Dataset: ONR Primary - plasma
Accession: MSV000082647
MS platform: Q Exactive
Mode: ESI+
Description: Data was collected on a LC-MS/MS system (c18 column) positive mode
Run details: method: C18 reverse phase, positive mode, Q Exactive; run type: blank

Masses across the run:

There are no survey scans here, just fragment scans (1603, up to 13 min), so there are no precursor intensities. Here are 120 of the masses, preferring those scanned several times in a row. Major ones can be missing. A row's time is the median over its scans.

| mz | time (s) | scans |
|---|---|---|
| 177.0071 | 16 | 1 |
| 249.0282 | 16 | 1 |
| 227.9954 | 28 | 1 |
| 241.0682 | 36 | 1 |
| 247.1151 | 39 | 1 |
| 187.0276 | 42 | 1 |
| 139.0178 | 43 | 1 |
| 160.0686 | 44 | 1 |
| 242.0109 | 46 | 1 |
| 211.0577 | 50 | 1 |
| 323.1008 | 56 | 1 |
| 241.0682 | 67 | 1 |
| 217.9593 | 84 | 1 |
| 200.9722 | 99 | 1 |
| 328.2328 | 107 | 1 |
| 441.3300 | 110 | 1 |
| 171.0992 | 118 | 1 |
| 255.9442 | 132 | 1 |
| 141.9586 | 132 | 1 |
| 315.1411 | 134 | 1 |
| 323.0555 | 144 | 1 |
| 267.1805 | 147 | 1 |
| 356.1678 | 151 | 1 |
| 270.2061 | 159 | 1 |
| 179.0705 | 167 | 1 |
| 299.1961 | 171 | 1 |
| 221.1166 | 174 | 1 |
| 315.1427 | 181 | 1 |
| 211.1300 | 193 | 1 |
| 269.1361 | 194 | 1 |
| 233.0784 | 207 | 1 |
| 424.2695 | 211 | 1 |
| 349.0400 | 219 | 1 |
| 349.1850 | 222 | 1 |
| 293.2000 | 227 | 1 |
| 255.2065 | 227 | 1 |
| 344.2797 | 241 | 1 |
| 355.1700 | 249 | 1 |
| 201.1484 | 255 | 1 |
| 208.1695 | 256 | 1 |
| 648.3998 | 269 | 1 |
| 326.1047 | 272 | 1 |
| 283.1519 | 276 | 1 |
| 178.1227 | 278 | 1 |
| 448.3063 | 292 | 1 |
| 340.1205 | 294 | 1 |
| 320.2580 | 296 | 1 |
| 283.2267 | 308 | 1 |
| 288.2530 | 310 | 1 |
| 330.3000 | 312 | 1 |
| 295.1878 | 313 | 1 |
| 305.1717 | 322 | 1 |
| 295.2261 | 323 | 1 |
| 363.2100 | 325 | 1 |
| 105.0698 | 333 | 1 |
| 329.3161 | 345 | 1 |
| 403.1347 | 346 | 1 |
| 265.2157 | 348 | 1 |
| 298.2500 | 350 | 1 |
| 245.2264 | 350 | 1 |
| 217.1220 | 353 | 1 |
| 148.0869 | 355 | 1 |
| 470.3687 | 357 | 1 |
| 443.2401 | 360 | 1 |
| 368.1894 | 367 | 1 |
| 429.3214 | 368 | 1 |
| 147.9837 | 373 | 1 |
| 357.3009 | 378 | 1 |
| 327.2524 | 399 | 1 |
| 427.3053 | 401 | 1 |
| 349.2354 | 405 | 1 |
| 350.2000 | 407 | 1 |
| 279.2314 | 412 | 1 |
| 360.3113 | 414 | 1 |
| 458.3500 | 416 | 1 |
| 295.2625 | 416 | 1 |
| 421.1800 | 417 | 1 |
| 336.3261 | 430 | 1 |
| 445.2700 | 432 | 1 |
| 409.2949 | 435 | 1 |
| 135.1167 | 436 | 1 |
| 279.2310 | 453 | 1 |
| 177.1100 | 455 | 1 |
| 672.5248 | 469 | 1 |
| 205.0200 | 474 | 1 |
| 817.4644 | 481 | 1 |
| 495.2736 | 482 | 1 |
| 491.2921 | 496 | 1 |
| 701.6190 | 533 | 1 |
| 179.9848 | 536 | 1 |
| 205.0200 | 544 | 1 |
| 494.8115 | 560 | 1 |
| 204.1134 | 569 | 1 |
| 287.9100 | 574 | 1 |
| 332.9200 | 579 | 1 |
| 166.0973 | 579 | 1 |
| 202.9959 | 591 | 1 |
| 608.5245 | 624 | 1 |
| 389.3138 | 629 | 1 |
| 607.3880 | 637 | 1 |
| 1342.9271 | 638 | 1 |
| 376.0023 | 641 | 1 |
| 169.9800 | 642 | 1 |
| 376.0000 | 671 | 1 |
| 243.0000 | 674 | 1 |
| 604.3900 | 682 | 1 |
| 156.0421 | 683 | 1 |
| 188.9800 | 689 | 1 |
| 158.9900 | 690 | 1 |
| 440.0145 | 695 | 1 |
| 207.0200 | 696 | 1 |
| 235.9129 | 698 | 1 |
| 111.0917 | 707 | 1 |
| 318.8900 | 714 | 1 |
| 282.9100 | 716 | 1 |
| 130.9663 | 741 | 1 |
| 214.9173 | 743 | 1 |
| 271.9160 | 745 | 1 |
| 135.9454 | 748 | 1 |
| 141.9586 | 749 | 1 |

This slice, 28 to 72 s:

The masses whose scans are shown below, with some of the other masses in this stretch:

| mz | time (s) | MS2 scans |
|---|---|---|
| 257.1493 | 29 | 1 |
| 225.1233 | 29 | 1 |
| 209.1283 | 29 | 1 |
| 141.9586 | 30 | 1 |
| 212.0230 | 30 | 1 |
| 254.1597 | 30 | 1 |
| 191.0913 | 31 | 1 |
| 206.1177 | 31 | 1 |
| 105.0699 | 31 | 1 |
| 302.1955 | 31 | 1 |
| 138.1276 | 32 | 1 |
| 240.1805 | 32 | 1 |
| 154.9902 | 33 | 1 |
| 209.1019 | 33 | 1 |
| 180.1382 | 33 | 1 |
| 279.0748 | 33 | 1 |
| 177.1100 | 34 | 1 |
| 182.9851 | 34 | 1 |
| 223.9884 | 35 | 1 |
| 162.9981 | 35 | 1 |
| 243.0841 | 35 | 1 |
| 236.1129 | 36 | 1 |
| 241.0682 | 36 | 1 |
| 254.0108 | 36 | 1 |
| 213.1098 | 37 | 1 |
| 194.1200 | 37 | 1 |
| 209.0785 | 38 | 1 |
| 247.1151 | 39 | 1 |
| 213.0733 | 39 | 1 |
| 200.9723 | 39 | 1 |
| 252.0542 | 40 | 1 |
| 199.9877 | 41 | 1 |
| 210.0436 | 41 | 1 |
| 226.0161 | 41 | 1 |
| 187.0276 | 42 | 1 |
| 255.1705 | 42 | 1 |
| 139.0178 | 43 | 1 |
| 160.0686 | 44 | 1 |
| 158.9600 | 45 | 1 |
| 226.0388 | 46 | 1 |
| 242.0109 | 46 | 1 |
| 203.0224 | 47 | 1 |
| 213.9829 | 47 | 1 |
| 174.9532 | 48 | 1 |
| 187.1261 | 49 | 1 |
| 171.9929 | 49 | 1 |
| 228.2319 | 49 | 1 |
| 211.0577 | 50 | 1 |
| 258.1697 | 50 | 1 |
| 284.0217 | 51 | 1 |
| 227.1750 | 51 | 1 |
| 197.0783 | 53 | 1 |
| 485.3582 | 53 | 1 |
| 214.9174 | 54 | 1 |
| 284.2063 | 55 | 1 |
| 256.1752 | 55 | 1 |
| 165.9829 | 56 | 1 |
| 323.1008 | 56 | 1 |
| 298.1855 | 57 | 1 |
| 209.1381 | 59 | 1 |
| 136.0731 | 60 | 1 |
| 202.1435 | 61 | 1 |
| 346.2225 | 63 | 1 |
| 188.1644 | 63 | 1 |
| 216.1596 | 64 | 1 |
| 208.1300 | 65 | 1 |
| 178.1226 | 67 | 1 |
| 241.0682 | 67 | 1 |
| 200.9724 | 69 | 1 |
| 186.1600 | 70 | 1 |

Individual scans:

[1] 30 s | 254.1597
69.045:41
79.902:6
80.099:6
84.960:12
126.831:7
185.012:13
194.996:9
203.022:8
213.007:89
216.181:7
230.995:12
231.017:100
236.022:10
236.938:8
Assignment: Ion formula probably C11H20N5O2+. A better scan would help confirm this. Much of the strong signal is not assigned to this ion.

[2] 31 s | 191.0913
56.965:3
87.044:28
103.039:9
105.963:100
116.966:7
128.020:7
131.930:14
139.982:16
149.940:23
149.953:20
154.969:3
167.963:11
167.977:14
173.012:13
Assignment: Composition C8H15O5+; not identified further. Another ion of the same compound would help confirm this. Much of the strong signal is not assigned to this ion.

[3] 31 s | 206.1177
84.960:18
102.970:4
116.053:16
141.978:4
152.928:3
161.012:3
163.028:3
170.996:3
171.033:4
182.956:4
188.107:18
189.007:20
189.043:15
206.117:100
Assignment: Ion formula probably C12H16NO2+.

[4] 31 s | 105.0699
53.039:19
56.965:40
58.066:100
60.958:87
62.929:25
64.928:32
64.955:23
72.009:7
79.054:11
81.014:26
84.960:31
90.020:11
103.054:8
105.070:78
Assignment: Ion formula probably C8H9+. Much of the strong signal is not assigned to this ion.

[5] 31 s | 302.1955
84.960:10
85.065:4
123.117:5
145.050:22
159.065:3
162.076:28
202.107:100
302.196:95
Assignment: Likely CC1(C)CC(O)CC(C)(C)N1CCOC(=O)CCC(=O)O (C15H27NO5, [M+H]+). (p = 0.73).
Peak formulas, by exact mass:
  123.117 = C9H15+ loss of C6H13NO5
  145.050 = C6H9O4+ loss of C9H19NO
  162.076 = C6H12NO4+ loss of C9H16O
  202.107 = C9H16NO4+ loss of C6H12O
  302.196 = C15H28NO5+ precursor
Structure candidates for C15H27NO5 [M+H]+, most likely first:
  CC1(C)CC(O)CC(C)(C)N1CCOC(=O)CCC(=O)O: 0.73
  not listed: 0.27

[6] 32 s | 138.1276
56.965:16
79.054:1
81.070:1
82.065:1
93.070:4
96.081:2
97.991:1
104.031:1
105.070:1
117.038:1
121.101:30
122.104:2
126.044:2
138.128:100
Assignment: Composition C9H16N+; not identified further. (p = 0.95).
Peak formulas, by exact mass:
  82.065 = C5H8N+ loss of C4H8
  93.070 = C7H9+ loss of C2H7N
  96.081 = C6H10N+ loss of C3H6
  121.101 = C9H13+ loss of NH3
  138.128 = C9H16N+ precursor

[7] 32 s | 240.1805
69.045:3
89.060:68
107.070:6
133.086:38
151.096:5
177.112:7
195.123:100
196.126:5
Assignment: Likely 3,6,9,12-Tetraoxatetradecan-1-ol, CCOCCOCCOCCOCCO (C10H22O5, [M+NH4]+). (p = 0.73). Likely class: Organooxygen compounds.
Peak formulas, by exact mass:
  89.060 = C4H9O2+
  107.070 = C4H11O3+ loss of C6H15NO2
  151.096 = C6H15O4+ loss of C4H11NO
  177.112 = C8H17O4+
  195.123 = C8H19O5+ loss of C2H7N
Structure candidates for C10H22O5 [M+NH4]+, most likely first:
  3,6,9,12-Tetraoxatetradecan-1-ol, CCOCCOCCOCCOCCO: 0.73
  not listed: 0.27

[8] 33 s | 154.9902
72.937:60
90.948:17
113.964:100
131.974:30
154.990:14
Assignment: Reads as inorganic or metal-containing ion. (p = 0.80)

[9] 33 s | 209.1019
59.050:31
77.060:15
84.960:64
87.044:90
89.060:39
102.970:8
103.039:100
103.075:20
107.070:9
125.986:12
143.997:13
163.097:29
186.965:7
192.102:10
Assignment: Composition C8H17O6+; not identified further. (p = 0.99).
Peak formulas, by exact mass:
  59.050 = C3H7O+ loss of C5H10O5
  77.060 = C3H9O2+ loss of C5H8O4
  87.044 = C4H7O2+ loss of C4H10O4
  89.060 = C4H9O2+ loss of C4H8O4
  103.039 = C4H7O3+ loss of C4H10O3
  103.075 = C5H11O2+ loss of C3H6O4
  107.070 = C4H11O3+ loss of C4H6O3
  163.097 = C7H15O4+ loss of CH2O2

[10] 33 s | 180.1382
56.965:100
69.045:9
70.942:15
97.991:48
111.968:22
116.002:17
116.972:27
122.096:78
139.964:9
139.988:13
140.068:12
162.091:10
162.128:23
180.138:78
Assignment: Ion formula probably C11H18NO+.

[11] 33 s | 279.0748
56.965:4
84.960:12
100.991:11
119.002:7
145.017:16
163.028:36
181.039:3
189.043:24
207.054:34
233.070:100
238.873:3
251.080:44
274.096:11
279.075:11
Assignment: Reads as metal adduct ion. (p = 0.60)

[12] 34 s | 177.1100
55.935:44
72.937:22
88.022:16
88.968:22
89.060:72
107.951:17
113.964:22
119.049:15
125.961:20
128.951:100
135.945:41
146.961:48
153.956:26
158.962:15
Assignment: Ion formula probably C8H17O4+. Much of the strong signal is not assigned to this ion.

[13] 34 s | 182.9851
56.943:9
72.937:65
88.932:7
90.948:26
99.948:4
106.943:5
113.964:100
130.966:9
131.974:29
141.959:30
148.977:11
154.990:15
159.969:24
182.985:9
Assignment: Reads as inorganic or metal-containing ion. (p = 0.80)

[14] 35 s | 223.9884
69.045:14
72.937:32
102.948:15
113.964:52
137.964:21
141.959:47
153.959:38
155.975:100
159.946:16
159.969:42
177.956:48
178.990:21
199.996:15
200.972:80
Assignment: Reads as inorganic or metal-containing ion. (p = 0.80)

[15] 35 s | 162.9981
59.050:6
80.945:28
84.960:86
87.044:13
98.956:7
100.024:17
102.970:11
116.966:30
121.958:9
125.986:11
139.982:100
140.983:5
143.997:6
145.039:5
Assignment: Reads as inorganic or metal-containing ion. A better scan would help confirm this. (p = 0.78)

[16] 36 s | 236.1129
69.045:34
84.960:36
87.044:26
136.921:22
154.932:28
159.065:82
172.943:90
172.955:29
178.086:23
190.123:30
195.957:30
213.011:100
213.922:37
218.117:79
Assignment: Composition C9H18NO6+; not identified further. A better scan would help confirm this. Much of the strong signal is not assigned to this ion.

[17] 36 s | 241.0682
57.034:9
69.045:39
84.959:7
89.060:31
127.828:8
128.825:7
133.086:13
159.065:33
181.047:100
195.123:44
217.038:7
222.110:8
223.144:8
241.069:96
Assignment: [M+Na]+ of C9H14O6; best candidate, uncertain: triacetin, CC(=O)OCC(COC(C)=O)OC(C)=O. (p = 0.65).
Peak formulas, by exact mass:
  57.034 = C3H5O+ loss of C6H9NaO5
  89.060 = C4H9O2+ loss of C5H5NaO4
  133.086 = C6H13O3+ loss of C3HNaO3
  159.065 = C7H11O4+ loss of C2H3NaO2
  181.047 = C7H10NaO4+ loss of C2H4O2
  241.069 = C9H14NaO6+ precursor
Structure candidates for C9H14O6 [M+Na]+, most likely first:
  triacetin, CC(=O)OCC(COC(C)=O)OC(C)=O: 0.65
  1,1-diacetyloxypropan-2-yl acetate, CC(=O)OC(C)C(OC(C)=O)OC(C)=O: 0.06
  not listed: 0.29

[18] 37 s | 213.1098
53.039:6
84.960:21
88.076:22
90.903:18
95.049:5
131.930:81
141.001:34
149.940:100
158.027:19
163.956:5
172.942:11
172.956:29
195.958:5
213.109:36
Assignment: By mass alone: 88.076 C4H10NO+. Formula: undetermined. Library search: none.

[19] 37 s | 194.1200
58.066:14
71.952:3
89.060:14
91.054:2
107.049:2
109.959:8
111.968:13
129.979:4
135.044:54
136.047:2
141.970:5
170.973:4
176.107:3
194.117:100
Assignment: C11H16NO2+; most likely C11H15NO2 as [M+H]+. No structure assigned. (p = 0.80).
Peak formulas, by exact mass:
  58.066 = C3H8N+ loss of C8H8O2
  91.054 = C7H7+ loss of C4H9NO2
  107.049 = C7H7O+ loss of C4H9NO
  135.044 = C8H7O2+ loss of C3H9N
  176.107 = C11H14NO+ loss of H2O
  194.117 = C11H16NO2+ precursor
Structure candidates for C11H15NO2 [M+H]+, most likely first:
  Butyl 4-aminobenzoate, CCCCOC(=O)c1ccc(N)cc1: 0.20
  pentyl pyridine-4-carboxylate, CCCCCOC(=O)c1ccncc1: 0.04
  not listed: 0.76

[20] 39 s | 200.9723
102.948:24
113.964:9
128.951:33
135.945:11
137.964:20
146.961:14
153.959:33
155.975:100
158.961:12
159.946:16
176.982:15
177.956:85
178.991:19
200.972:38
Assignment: Reads as inorganic or metal-containing ion. (p = 0.80)

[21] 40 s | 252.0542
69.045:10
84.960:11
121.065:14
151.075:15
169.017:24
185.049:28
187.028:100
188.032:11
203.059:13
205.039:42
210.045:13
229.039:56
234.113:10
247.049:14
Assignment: Losses from the precursor: C2H2O to 210.045. By mass alone: 69.045 C3H5N2+. Formula: undetermined. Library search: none.

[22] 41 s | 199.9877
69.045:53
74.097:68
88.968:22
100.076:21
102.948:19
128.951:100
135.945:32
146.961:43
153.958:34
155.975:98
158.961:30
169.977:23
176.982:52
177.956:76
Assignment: Reads as inorganic or metal-containing ion. (p = 0.80)

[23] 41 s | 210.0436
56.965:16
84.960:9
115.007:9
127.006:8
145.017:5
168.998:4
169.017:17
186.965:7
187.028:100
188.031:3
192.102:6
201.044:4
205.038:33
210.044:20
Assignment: Likely calcium adduct ion: CaC8H12NO3+. (p = 0.70)

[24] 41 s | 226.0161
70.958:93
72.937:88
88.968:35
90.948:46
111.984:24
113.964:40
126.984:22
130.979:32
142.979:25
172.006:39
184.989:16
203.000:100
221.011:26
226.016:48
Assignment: Reads as inorganic or metal-containing ion. (p = 0.80)

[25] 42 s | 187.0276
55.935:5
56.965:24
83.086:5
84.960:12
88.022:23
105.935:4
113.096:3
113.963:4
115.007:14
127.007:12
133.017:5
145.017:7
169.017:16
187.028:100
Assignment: Likely calcium adduct ion: CaC6H11O4+. (p = 0.71)

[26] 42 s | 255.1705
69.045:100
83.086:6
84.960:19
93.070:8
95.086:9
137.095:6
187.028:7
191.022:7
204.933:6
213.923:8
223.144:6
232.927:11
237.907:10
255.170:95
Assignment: By mass alone: 95.086 C7H11+, 93.070 C7H9+, 83.086 C6H11+, 69.045 C3H5N2+. Formula candidates: C13H23N2O3+, score 0.26. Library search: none.

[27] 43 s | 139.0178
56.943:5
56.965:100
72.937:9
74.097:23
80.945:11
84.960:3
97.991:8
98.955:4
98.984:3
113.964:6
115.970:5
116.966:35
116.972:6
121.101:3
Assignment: Reads as inorganic or metal-containing ion. (p = 0.80)

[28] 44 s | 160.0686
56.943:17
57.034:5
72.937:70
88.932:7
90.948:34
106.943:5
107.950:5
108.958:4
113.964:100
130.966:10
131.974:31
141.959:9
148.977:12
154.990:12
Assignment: Reads as inorganic or metal-containing ion. (p = 0.80)

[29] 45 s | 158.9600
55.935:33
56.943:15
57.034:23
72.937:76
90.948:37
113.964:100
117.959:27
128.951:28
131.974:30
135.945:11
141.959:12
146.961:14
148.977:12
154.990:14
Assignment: Reads as inorganic or metal-containing ion. (p = 0.80)

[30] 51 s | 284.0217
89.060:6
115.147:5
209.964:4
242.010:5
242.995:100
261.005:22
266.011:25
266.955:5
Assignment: Losses from the precursor: H2O to 266.011. Formula candidates: C11H13Cl2NNaO2+, score 0.09. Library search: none.

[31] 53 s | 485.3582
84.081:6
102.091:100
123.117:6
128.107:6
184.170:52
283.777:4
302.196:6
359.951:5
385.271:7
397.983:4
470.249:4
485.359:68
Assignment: C26H49N2O6+; most likely C26H48N2O6 as [M+H]+. No structure assigned. (p = 0.98). Likely class: Piperidines.
Peak formulas, by exact mass:
  84.081 = C5H10N+
  102.091 = C5H12NO+
  123.117 = C9H15+
  128.107 = C7H14NO+
  184.170 = C11H22NO+
  302.196 = C15H28NO5+ loss of C11H21NO
  385.271 = C20H37N2O5+ loss of C6H12O
  485.359 = C26H49N2O6+ precursor
Structure candidates for C26H48N2O6 [M+H]+, most likely first:
  CC1(C)CC(OC(=O)CCC(=O)OC2CC(C)(C)N(CCO)C(C)(C)C2)CC(C)(C)N1CCO: 0.49
  CCON1C(C)(C)CC(OC(=O)CCC(=O)OC2CC(C)(C)N(OCC)C(C)(C)C2)CC1(C)C: 0.05
  not listed: 0.46

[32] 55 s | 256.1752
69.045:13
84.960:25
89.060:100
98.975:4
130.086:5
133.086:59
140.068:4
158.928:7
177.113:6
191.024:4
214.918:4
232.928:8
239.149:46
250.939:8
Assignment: Likely pentaethylene glycol, OCCOCCOCCOCCOCCO (C10H22O6, [M+NH4]+). (p = 0.81). Likely class: Organooxygen compounds.
Peak formulas, by exact mass:
  89.060 = C4H9O2+
  133.086 = C6H13O3+
  177.113 = C8H17O4+
  239.149 = C10H23O6+ loss of NH3
Structure candidates for C10H22O6 [M+NH4]+, most likely first:
  pentaethylene glycol, OCCOCCOCCOCCOCCO: 0.81
  not listed: 0.19

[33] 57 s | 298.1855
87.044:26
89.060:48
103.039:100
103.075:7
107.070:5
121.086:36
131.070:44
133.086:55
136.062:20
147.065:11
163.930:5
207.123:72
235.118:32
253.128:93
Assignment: C12H28NO7+; most likely C12H24O7 as [M+NH4]+. No structure assigned. (p = 0.97). Likely class: Carboxylic acids and derivatives.
Peak formulas, by exact mass:
  87.044 = C4H7O2+
  89.060 = C4H9O2+
  103.039 = C4H7O3+
  103.075 = C5H11O2+ loss of C7H17NO5
  107.070 = C4H11O3+ loss of C8H17NO4
  121.086 = C5H13O3+ loss of C7H15NO4
  131.070 = C6H11O3+
  133.086 = C6H13O3+ loss of C6H15NO4
  147.065 = C6H11O4+
  207.123 = C9H19O5+ loss of C3H9NO2
  235.118 = C10H19O6+
  253.128 = C10H21O7+ loss of C2H7N
Structure candidates for C12H24O7 [M+NH4]+, most likely first:
  CCOC(=O)COCCOCCOCCOCCO: 0.48
  not listed: 0.52

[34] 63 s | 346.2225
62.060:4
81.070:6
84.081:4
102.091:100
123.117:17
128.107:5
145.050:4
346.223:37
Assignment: C17H32NO6+; most likely C17H31NO6 as [M+H]+. No structure assigned. (p = 0.99).
Peak formulas, by exact mass:
  62.060 = C2H8NO+
  81.070 = C6H9+
  102.091 = C5H12NO+
  123.117 = C9H15+
  128.107 = C7H14NO+
  145.050 = C6H9O4+
  346.223 = C17H32NO6+ precursor
Structure candidates for C17H31NO6 [M+H]+, most likely first:
  CC1(C)CC(OC(=O)CCC(=O)OCCO)CC(C)(C)N1CCO (in silico): 0.16
  CC1(C)CC(OCCOC(=O)CCC(=O)O)CC(C)(C)N1CCO (in silico): 0.05
  not listed: 0.79

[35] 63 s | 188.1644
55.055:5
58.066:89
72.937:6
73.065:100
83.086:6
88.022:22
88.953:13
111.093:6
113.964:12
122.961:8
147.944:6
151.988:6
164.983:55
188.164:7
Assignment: C10H22NO2+; most likely C10H21NO2 as [M+H]+. No structure assigned. (p = 0.92).
Peak formulas, by exact mass:
  55.055 = C4H7+ loss of C6H15NO2
  58.066 = C3H8N+ loss of C7H14O2
  73.065 = C4H9O+ loss of C6H13NO
  83.086 = C6H11+ loss of C4H11NO2
  188.164 = C10H22NO2+ precursor

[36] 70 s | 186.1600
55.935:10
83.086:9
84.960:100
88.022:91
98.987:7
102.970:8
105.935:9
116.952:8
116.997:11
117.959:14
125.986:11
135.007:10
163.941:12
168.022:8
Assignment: By mass alone: 83.086 C6H11+. Formula: undetermined. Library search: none.

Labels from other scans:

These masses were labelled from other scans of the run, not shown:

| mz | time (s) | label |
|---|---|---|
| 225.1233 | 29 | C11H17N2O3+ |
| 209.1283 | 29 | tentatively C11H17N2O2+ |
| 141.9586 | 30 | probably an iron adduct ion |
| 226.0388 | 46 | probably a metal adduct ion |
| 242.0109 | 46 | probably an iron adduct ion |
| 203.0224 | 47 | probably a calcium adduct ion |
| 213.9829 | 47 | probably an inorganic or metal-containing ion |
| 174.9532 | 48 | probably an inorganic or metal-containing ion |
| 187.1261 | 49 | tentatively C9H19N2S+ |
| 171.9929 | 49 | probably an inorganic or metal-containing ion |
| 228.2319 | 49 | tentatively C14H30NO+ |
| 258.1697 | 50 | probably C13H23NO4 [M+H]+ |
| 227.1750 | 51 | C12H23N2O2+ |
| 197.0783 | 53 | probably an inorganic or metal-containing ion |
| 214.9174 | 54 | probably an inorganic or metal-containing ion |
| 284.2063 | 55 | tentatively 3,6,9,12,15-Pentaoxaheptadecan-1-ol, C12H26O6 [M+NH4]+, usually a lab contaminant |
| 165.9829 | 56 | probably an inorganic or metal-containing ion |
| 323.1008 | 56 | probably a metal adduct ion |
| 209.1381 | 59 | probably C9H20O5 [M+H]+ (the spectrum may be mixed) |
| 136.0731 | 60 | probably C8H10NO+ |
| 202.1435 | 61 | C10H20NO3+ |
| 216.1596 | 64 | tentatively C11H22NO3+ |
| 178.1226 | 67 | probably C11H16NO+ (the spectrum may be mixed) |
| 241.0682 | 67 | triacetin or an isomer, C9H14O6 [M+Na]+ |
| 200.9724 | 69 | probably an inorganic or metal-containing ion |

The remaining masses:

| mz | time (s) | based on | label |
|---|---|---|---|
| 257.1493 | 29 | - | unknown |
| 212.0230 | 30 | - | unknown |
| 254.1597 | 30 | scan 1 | tentatively C11H20N5O2+ (the spectrum may be mixed) |
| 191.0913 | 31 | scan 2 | probably C8H15O5+ (the spectrum may be mixed) |
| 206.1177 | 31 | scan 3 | tentatively C12H16NO2+ |
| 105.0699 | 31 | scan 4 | tentatively C8H9+ (the spectrum may be mixed) |
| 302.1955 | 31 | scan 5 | likely CC1(C)CC(O)CC(C)(C)N1CCOC(=O)CCC(=O)O, C15H27NO5 [M+H]+, usually a lab contaminant |
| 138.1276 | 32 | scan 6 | C9H16N+ |
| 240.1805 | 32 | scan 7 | likely 3,6,9,12-Tetraoxatetradecan-1-ol, C10H22O5 [M+NH4]+, usually a lab contaminant |
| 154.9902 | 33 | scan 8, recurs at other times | probably an inorganic or metal-containing ion (perhaps background, or a peak's tail) |
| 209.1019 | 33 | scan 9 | C8H17O6+ |
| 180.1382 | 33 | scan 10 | tentatively C11H18NO+ |
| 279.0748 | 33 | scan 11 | probably a metal adduct ion |
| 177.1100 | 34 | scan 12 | tentatively C8H17O4+ (the spectrum may be mixed) |
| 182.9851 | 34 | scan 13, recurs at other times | probably an inorganic or metal-containing ion (perhaps background, or a peak's tail) |
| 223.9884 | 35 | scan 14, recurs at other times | probably an inorganic or metal-containing ion (perhaps background, or a peak's tail) |
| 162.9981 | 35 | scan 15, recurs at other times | probably an inorganic or metal-containing ion (perhaps background, or a peak's tail) |
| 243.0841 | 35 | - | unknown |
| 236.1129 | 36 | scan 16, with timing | probably [M+NH4]+ of the molecule that gives 241.0682 (tentatively triacetin) |
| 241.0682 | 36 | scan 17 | tentatively triacetin, C9H14O6 [M+Na]+ |
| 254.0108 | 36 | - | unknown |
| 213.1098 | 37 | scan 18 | unknown |
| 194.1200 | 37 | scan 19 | probably C11H15NO2 [M+H]+ |
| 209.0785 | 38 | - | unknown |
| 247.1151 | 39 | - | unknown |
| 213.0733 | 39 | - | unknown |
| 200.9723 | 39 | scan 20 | probably an inorganic or metal-containing ion |
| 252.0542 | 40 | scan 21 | unknown |
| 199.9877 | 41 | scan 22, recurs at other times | probably an inorganic or metal-containing ion (perhaps background, or a peak's tail) |
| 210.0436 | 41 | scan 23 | probably a calcium adduct ion |
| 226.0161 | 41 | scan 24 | probably an inorganic or metal-containing ion |
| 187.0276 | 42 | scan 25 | probably a calcium adduct ion |
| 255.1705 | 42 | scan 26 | unknown |
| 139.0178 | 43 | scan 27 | probably an inorganic or metal-containing ion |
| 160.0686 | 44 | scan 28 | probably an inorganic or metal-containing ion |
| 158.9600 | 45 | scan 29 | probably an inorganic or metal-containing ion |
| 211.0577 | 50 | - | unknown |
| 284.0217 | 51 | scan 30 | unknown |
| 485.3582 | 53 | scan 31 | probably C26H48N2O6 [M+H]+ |
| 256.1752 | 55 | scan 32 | likely pentaethylene glycol, C10H22O6 [M+NH4]+, usually a lab contaminant |
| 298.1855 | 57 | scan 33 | probably C12H24O7 [M+NH4]+ |
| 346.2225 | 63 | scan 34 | probably C17H31NO6 [M+H]+ |
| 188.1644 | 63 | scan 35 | probably C10H21NO2 [M+H]+ |
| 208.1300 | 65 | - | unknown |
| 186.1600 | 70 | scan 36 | unknown |

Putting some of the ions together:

- At 36 s, 2 masses probably come from one molecule, tentatively triacetin (C9H14O6): 241.0682 [M+Na]+ and 236.1129 [M+NH4]+.